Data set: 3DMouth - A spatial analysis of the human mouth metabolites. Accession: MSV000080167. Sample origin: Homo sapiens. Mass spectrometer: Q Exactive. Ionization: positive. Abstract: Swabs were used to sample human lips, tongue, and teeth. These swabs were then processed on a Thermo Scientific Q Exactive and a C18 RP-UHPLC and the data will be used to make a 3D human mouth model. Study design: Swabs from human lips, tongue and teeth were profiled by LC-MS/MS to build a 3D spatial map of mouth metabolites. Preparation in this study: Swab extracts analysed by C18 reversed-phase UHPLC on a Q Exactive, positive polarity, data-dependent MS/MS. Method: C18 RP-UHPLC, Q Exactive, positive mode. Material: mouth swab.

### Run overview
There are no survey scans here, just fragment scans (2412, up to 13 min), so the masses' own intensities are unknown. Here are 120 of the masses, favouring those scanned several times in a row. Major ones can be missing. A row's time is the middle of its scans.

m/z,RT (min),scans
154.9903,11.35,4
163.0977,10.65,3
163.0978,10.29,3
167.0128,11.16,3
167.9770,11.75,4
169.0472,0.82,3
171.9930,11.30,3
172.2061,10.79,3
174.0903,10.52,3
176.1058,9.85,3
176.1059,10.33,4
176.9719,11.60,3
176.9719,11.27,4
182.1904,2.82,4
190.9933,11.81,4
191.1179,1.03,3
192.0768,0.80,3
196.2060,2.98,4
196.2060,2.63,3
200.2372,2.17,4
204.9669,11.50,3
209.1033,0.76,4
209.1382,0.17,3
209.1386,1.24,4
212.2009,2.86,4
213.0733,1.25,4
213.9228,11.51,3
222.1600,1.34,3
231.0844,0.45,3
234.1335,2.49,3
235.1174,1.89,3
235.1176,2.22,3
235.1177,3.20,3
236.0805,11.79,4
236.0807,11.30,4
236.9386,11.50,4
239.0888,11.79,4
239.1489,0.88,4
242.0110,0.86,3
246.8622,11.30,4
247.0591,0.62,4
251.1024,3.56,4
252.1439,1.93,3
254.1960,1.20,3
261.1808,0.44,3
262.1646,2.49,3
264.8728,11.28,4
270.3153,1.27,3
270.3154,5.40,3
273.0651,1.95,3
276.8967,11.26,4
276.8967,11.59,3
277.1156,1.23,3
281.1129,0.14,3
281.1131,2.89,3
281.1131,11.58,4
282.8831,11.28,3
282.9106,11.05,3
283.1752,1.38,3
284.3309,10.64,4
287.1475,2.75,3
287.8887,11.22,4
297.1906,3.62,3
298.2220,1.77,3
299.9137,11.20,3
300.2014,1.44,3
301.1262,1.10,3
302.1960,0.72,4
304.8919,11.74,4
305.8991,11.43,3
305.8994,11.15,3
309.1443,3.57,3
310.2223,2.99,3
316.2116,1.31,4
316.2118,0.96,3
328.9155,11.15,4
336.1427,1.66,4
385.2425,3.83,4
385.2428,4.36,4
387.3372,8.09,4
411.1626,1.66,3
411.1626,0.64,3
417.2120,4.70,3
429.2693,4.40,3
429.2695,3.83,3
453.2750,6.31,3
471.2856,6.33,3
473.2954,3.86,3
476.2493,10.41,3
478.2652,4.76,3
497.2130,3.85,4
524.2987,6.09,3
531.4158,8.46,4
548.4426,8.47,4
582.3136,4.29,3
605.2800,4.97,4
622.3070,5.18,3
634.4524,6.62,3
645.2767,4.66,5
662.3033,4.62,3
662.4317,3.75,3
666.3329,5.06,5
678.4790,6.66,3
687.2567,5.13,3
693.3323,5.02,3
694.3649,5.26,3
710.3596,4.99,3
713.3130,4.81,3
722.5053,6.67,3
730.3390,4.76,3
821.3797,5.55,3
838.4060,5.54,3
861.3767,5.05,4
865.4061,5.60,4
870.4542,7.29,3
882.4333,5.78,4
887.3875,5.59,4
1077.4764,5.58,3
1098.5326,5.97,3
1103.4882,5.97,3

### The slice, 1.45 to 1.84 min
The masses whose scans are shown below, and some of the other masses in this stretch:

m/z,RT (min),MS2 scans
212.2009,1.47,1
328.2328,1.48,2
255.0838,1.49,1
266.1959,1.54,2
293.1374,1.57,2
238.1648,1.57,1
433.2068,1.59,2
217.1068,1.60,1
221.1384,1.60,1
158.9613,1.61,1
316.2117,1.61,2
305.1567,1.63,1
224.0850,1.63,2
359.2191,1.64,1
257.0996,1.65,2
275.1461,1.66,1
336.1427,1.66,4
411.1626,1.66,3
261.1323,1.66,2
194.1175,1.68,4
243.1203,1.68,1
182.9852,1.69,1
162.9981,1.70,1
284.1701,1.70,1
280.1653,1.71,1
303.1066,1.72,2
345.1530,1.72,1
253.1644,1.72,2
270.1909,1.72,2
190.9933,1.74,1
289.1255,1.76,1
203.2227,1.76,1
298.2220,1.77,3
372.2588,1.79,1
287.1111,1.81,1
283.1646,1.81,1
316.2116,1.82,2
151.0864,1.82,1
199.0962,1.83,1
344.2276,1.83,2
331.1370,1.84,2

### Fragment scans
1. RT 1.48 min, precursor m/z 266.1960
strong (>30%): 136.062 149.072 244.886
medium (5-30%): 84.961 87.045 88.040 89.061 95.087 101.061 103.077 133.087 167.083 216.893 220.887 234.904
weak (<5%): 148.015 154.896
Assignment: Small ions: 103.077 C5H11O2+, 95.087 C7H11+, 89.061 C4H9O2+. Possible markers: 89.061 (polyethylene glycol unit).

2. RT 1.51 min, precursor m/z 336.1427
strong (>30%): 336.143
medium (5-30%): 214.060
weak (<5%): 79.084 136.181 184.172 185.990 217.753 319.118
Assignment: Best ion formula, uncertain: C16H19N5NaO2+. A better scan would help confirm this.

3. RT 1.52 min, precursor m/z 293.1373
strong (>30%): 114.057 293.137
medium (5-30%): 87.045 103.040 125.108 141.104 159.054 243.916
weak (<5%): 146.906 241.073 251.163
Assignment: Composition C15H18N4NaO+; not identified further. Another ion of the same compound would help confirm this.

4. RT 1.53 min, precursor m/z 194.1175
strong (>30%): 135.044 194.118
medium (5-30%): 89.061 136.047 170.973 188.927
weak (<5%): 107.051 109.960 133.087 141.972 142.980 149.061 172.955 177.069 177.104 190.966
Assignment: Composition C11H16NO2+; not identified further. A better scan would help confirm this.
Assigned peaks: m/z 135.044 C8H7O2+ | m/z 194.118 C11H16NO2+ (precursor)

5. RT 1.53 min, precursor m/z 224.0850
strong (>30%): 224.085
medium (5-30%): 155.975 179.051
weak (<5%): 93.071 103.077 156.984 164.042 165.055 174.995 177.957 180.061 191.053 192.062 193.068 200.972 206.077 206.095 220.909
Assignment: Reads as calcium adduct ion (CaC8H21O2Cl+).

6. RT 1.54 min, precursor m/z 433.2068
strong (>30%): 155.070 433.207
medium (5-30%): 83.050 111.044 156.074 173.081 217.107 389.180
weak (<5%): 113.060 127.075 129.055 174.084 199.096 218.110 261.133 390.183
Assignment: [M+H]+ of C20H32O10; best candidate, uncertain: 1,4,7,14,17,20-hexaoxacyclohexacosane-8,13,21,26-tetrone, O=C1CCCCC(=O)OCCOCCOC(=O)CCCCC(=O)OCCOCCO1. Class: Carboxylic acids and derivatives.
Chance of each structure for C20H32O10 [M+H]+: 1,4,7,14,17,20-hexaoxacyclohexacosane-8,13,21,26-tetrone, O=C1CCCCC(=O)OCCOCCOC(=O)CCCCC(=O)OCCOCCO1 (0.67) | none of these (0.33)
Assigned peaks: m/z 83.050 C5H7O+ | m/z 111.044 C6H7O2+ | m/z 127.075 C7H11O2+ | m/z 129.055 C6H9O3+ | m/z 389.180 C18H29O9+ | m/z 433.207 C20H33O10+ (precursor)

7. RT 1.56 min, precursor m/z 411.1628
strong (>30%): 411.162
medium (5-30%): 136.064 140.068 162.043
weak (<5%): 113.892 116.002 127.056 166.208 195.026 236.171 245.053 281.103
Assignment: Composition C18H28NaO9+; not identified further. Another ion of the same compound would help confirm this.

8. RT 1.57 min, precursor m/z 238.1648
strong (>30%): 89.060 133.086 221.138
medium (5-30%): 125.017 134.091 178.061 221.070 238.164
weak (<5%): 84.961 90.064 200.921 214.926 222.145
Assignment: [M+NH4]+ of C10H20O5; best candidate, uncertain: 15-Crown-5, C1COCCOCCOCCOCCO1. Class: Organooxygen compounds.
Chance of each structure: 15-Crown-5, C1COCCOCCOCCOCCO1 as [M+NH4]+ (0.59) | 2-[2-[2-[2-(2-aminoethoxy)ethoxy]ethoxy]ethoxy]ethanol, NCCOCCOCCOCCOCCO as [M+H]+ (0.05) | none of these (0.36)
Assigned peaks: m/z 89.060 C4H9O2+ | m/z 221.138 C10H21O5+ | m/z 238.164 C10H24NO5+ (precursor)

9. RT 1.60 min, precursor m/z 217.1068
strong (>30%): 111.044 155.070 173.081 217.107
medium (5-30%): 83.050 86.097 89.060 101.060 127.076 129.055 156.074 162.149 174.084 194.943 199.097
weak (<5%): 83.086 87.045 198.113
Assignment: [M+H]+ of C10H16O5; best candidate, uncertain: Lactone G (AA-DEG), O=C1CCCCC(=O)OCCOCCO1.
Chance of each structure for C10H16O5 [M+H]+: Lactone G (AA-DEG), O=C1CCCCC(=O)OCCOCCO1 (0.62) | none of these (0.38)
Assigned peaks: m/z 83.050 C5H7O+ | m/z 87.045 C4H7O2+ | m/z 89.060 C4H9O2+ | m/z 101.060 C5H9O2+ | m/z 111.044 C6H7O2+ | m/z 127.076 C7H11O2+ | m/z 129.055 C6H9O3+ | m/z 199.097 C10H15O4+

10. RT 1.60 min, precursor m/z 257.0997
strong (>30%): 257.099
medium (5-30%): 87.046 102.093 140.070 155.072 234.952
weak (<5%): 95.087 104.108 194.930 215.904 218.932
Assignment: Composition C10H18NaO6+; not identified further. Another ion of the same compound would help confirm this.

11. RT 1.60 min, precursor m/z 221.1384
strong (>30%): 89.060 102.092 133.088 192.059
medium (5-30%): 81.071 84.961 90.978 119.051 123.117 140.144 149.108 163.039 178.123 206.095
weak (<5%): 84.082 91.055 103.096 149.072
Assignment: Elutes with scan 8, and the two masses fit one molecule, C10H20O5, as [M+NH4]+ there and [M+H]+ here. So this ion is probably C10H21O5+.

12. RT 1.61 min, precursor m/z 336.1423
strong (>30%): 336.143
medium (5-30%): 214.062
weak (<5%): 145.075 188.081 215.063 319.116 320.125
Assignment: Likely formula C16H19N5O2 ([M+Na]+, ion C16H19N5NaO2+).
Assigned peaks: m/z 145.075 C9H9N2+ | m/z 319.116 C16H16N4NaO2+ | m/z 336.143 C16H19N5NaO2+ (precursor)

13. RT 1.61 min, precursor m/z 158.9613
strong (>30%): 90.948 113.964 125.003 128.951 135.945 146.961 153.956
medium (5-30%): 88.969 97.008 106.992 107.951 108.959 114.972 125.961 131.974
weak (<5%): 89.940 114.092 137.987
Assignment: Reads as salt cluster ion.

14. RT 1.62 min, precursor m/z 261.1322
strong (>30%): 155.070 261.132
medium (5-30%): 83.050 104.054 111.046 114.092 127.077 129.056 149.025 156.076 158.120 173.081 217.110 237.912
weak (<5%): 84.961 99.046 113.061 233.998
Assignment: Reads as magnesium adduct ion (MgC12H19N3O2+).

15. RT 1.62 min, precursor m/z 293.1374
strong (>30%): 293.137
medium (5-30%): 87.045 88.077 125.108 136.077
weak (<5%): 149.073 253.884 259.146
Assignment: Likely formula C15H18N4O ([M+Na]+, ion C15H18N4NaO+). Another ion of the same compound would help confirm this.
Assigned peaks: m/z 88.077 C4H10NO+ | m/z 125.108 C7H13N2+ | m/z 136.077 C8H10NO+ | m/z 293.137 C15H18N4NaO+ (precursor)

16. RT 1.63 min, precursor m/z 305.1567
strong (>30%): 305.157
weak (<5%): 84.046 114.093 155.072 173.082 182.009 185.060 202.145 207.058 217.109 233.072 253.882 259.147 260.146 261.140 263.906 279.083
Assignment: Best ion formula, uncertain: C12H26NaO7+. A better scan would help confirm this.

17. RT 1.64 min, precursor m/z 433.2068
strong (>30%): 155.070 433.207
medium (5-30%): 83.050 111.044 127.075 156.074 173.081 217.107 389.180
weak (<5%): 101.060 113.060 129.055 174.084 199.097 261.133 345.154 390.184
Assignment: [M+H]+ of C20H32O10; best candidate, uncertain: 1,4,7,14,17,20-hexaoxacyclohexacosane-8,13,21,26-tetrone, O=C1CCCCC(=O)OCCOCCOC(=O)CCCCC(=O)OCCOCCO1. Class: Carboxylic acids and derivatives.
Chance of each structure for C20H32O10 [M+H]+: 1,4,7,14,17,20-hexaoxacyclohexacosane-8,13,21,26-tetrone, O=C1CCCCC(=O)OCCOCCOC(=O)CCCCC(=O)OCCOCCO1 (0.67) | none of these (0.33)
Assigned peaks: m/z 83.050 C5H7O+ | m/z 111.044 C6H7O2+ | m/z 127.075 C7H11O2+ | m/z 129.055 C6H9O3+ | m/z 389.180 C18H29O9+ | m/z 433.207 C20H33O10+ (precursor)

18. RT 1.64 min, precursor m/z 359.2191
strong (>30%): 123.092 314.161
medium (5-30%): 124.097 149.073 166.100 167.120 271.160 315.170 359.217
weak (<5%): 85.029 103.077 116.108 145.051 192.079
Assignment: Best ion formula, uncertain: C18H27N6O2+.
Assigned peaks: m/z 123.092 C7H11N2+ | m/z 314.161 C16H20N5O2+ | m/z 315.170 C16H21N5O2+• | m/z 359.217 C18H27N6O2+ (precursor)

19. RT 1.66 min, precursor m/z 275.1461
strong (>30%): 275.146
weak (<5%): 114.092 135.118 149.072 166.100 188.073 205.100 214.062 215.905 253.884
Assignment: Composition C11H24NaO6+; not identified further. Another ion of the same compound would help confirm this.

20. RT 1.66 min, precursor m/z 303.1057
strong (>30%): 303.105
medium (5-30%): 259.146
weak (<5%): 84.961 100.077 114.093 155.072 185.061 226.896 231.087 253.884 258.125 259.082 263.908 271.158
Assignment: Best ion formula, uncertain: C11H20NaO8+. A better scan would help confirm this.

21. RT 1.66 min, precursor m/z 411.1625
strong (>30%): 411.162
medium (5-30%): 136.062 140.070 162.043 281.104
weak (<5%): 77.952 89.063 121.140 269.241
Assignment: Likely formula C16H22N6O7 ([M+H]+, ion C16H23N6O7+). A better scan would help confirm this.
Assigned peaks: m/z 162.043 C8H6N2O2+• | m/z 411.162 C16H23N6O7+ (precursor)

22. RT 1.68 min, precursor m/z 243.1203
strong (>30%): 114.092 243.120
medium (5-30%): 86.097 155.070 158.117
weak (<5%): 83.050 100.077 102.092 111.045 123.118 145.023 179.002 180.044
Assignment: Small ions: 86.097 C5H12N+.

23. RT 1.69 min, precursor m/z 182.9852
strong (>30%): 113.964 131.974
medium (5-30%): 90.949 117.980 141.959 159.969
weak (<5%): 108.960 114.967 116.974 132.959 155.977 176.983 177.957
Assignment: Reads as inorganic or metal-containing ion.

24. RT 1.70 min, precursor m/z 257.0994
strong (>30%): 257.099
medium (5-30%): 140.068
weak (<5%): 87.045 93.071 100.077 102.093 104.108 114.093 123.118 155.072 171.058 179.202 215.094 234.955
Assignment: Composition C10H18NaO6+; not identified further. Another ion of the same compound would help confirm this.

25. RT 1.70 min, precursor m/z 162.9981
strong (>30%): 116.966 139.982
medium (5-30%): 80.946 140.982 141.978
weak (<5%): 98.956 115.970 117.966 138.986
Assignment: Reads as inorganic or metal-containing ion.

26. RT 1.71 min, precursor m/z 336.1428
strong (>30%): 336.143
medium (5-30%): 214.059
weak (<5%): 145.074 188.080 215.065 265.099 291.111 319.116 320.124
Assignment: Best ion formula, uncertain: C16H19N5NaO2+. A better scan would help confirm this.
Assigned peaks: m/z 188.080 C8H11N3NaO+ | m/z 214.059 C9H9N3NaO2+ | m/z 319.116 C16H16N4NaO2+ | m/z 336.143 C16H19N5NaO2+ (precursor)

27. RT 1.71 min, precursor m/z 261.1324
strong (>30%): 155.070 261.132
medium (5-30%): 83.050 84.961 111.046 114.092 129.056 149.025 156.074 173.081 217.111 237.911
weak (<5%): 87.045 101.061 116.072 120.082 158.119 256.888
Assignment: Reads as magnesium adduct ion (MgC12H19N3O2+).

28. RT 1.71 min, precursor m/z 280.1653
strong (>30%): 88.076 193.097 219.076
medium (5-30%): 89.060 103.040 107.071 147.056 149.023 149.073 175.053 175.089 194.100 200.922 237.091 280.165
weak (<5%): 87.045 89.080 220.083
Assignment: Best ion formula, uncertain: C14H22N3O3+.
Assigned peaks: m/z 88.076 C4H10NO+ | m/z 103.040 C4H7O3+ | m/z 107.071 C4H11O3+ | m/z 147.056 C8H7N2O+ | m/z 149.023 C8H5O3+ | m/z 193.097 C10H13N2O2+ | m/z 280.165 C14H22N3O3+ (precursor)

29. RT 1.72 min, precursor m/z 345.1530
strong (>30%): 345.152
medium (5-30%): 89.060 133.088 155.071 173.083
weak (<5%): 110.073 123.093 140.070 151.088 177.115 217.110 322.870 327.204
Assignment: Small ions: 123.093 C7H11N2+, 89.060 C4H9O2+. Possible markers: 89.060 (polyethylene glycol unit).

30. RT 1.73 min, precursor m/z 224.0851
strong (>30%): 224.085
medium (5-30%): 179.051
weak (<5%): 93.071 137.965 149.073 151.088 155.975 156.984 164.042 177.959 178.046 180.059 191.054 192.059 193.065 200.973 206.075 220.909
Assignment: Reads as calcium adduct ion (CaC8H21O2Cl+).

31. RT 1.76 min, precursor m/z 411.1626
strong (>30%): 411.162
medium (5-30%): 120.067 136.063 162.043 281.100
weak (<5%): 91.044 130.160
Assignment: Likely formula C16H22N6O7 ([M+H]+, ion C16H23N6O7+). Class: Purine nucleosides.
Chance of each structure for C16H22N6O7 [M+H]+: CCC1OC(n2cnc3c(NC(=O)NC(C(=O)O)C(C)O)ncnc32)C(O)C1O (in silico) (0.13) | none of these (0.87)
Assigned peaks: m/z 120.067 C4H10NO3+ | m/z 136.063 C7H8N2O+• | m/z 162.043 C8H6N2O2+• | m/z 281.100 C10H13N6O4+ | m/z 411.162 C16H23N6O7+ (precursor)

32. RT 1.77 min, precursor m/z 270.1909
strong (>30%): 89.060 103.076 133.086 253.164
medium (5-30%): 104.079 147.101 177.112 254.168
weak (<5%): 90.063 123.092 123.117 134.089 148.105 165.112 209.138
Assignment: [M+NH4]+ of C11H24O6: 2,5,8,11,14-Pentaoxahexadecan-16-ol, COCCOCCOCCOCCOCCO. Class: Organooxygen compounds.
Chance of each structure for C11H24O6 [M+NH4]+: 2,5,8,11,14-Pentaoxahexadecan-16-ol, COCCOCCOCCOCCOCCO (0.95) | none of these (0.05)
Assigned peaks: m/z 89.060 C4H9O2+ | m/z 103.076 C5H11O2+ (*CCOCCOC) | m/z 147.101 C7H15O3+ (*CCOCCOCCOC) | m/z 177.112 C8H17O4+ | m/z 253.164 C11H25O6+

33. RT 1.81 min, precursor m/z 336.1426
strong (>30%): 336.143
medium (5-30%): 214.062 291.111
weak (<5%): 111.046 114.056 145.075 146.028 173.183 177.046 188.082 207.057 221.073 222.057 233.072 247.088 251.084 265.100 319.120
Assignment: Best ion formula, uncertain: C16H19N5NaO2+. A better scan would help confirm this.

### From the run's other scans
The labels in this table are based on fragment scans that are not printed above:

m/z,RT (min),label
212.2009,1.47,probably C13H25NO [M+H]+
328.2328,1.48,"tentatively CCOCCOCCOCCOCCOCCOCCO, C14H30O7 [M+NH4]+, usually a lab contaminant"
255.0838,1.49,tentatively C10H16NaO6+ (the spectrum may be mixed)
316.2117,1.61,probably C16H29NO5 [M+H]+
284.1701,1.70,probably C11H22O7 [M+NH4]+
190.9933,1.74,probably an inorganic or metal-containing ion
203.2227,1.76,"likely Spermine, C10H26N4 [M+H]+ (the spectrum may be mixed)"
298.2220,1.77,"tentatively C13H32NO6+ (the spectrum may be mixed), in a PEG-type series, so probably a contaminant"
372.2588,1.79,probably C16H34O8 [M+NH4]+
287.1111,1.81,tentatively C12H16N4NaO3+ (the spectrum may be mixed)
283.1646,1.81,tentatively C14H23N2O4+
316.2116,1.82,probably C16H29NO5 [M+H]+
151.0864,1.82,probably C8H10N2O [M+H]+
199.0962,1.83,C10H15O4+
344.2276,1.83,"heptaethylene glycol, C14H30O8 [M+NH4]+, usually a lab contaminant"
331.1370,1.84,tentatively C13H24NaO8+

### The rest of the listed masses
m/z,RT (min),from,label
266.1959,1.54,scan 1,not assigned
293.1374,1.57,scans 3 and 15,probably C15H18N4O [M+Na]+
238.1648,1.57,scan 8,"tentatively 15-Crown-5, C10H20O5 [M+NH4]+, usually a lab contaminant"
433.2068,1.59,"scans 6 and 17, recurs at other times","tentatively 1,4,7,14,17,20-hexaoxacyclohexacosane-8,13,21,26-tetrone, C20H32O10 [M+H]+, usually a lab contaminant (perhaps background, or a peak's tail)"
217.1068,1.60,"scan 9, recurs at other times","tentatively Lactone G (AA-DEG), C10H16O5 [M+H]+, usually a lab contaminant (perhaps background, or a peak's tail)"
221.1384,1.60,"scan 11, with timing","probably [M+H]+ of the molecule that gives 238.1648 (tentatively 15-Crown-5), usually a lab contaminant"
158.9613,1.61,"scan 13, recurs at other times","probably a salt cluster ion (perhaps background, or a peak's tail)"
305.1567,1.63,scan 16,tentatively C12H26NaO7+
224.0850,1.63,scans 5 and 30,probably a calcium adduct ion
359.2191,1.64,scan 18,tentatively C18H27N6O2+
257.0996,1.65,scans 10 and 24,probably C10H18NaO6+
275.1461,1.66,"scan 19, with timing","probably [M+Na]+ of the molecule that gives 270.1909 (2,5,8,11,14-Pentaoxahexadecan-16-ol), usually a lab contaminant"
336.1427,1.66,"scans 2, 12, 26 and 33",probably C16H19N5O2 [M+Na]+
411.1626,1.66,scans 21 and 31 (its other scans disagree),probably C16H22N6O7 [M+H]+
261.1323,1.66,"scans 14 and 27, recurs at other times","probably a magnesium adduct ion (perhaps background, or a peak's tail)"
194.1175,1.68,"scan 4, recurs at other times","probably C11H16NO2+ (perhaps background, or a peak's tail)"
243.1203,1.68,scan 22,not assigned
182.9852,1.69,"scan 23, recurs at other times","probably an inorganic or metal-containing ion (perhaps background, or a peak's tail)"
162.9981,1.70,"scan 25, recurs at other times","probably an inorganic or metal-containing ion (perhaps background, or a peak's tail)"
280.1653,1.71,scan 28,tentatively C14H22N3O3+
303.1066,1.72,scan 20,tentatively C11H20NaO8+
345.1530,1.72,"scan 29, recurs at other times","not assigned (perhaps background, or a peak's tail)"
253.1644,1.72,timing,"probably [M+H]+ of the molecule that gives 270.1909 (2,5,8,11,14-Pentaoxahexadecan-16-ol), usually a lab contaminant"
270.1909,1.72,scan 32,"2,5,8,11,14-Pentaoxahexadecan-16-ol, C11H24O6 [M+NH4]+, usually a lab contaminant"
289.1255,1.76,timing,probably [M+Na]+ of the molecule that gives 284.1701 (C11H22O7)

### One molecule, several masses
- At 1.57 min, 2 masses probably come from one molecule, tentatively 15-Crown-5 (C10H20O5), usually a lab contaminant: 238.1648 [M+NH4]+ and 221.1384 [M+H]+.
- At 1.70 min, 2 masses probably come from one molecule, C11H22O7: 284.1701 [M+NH4]+ and 289.1255 [M+Na]+.
- At 1.72 min, 3 masses probably come from one molecule, 2,5,8,11,14-Pentaoxahexadecan-16-ol (C11H24O6), usually a lab contaminant: 270.1909 [M+NH4]+, 253.1644 [M+H]+ and 275.1461 [M+Na]+.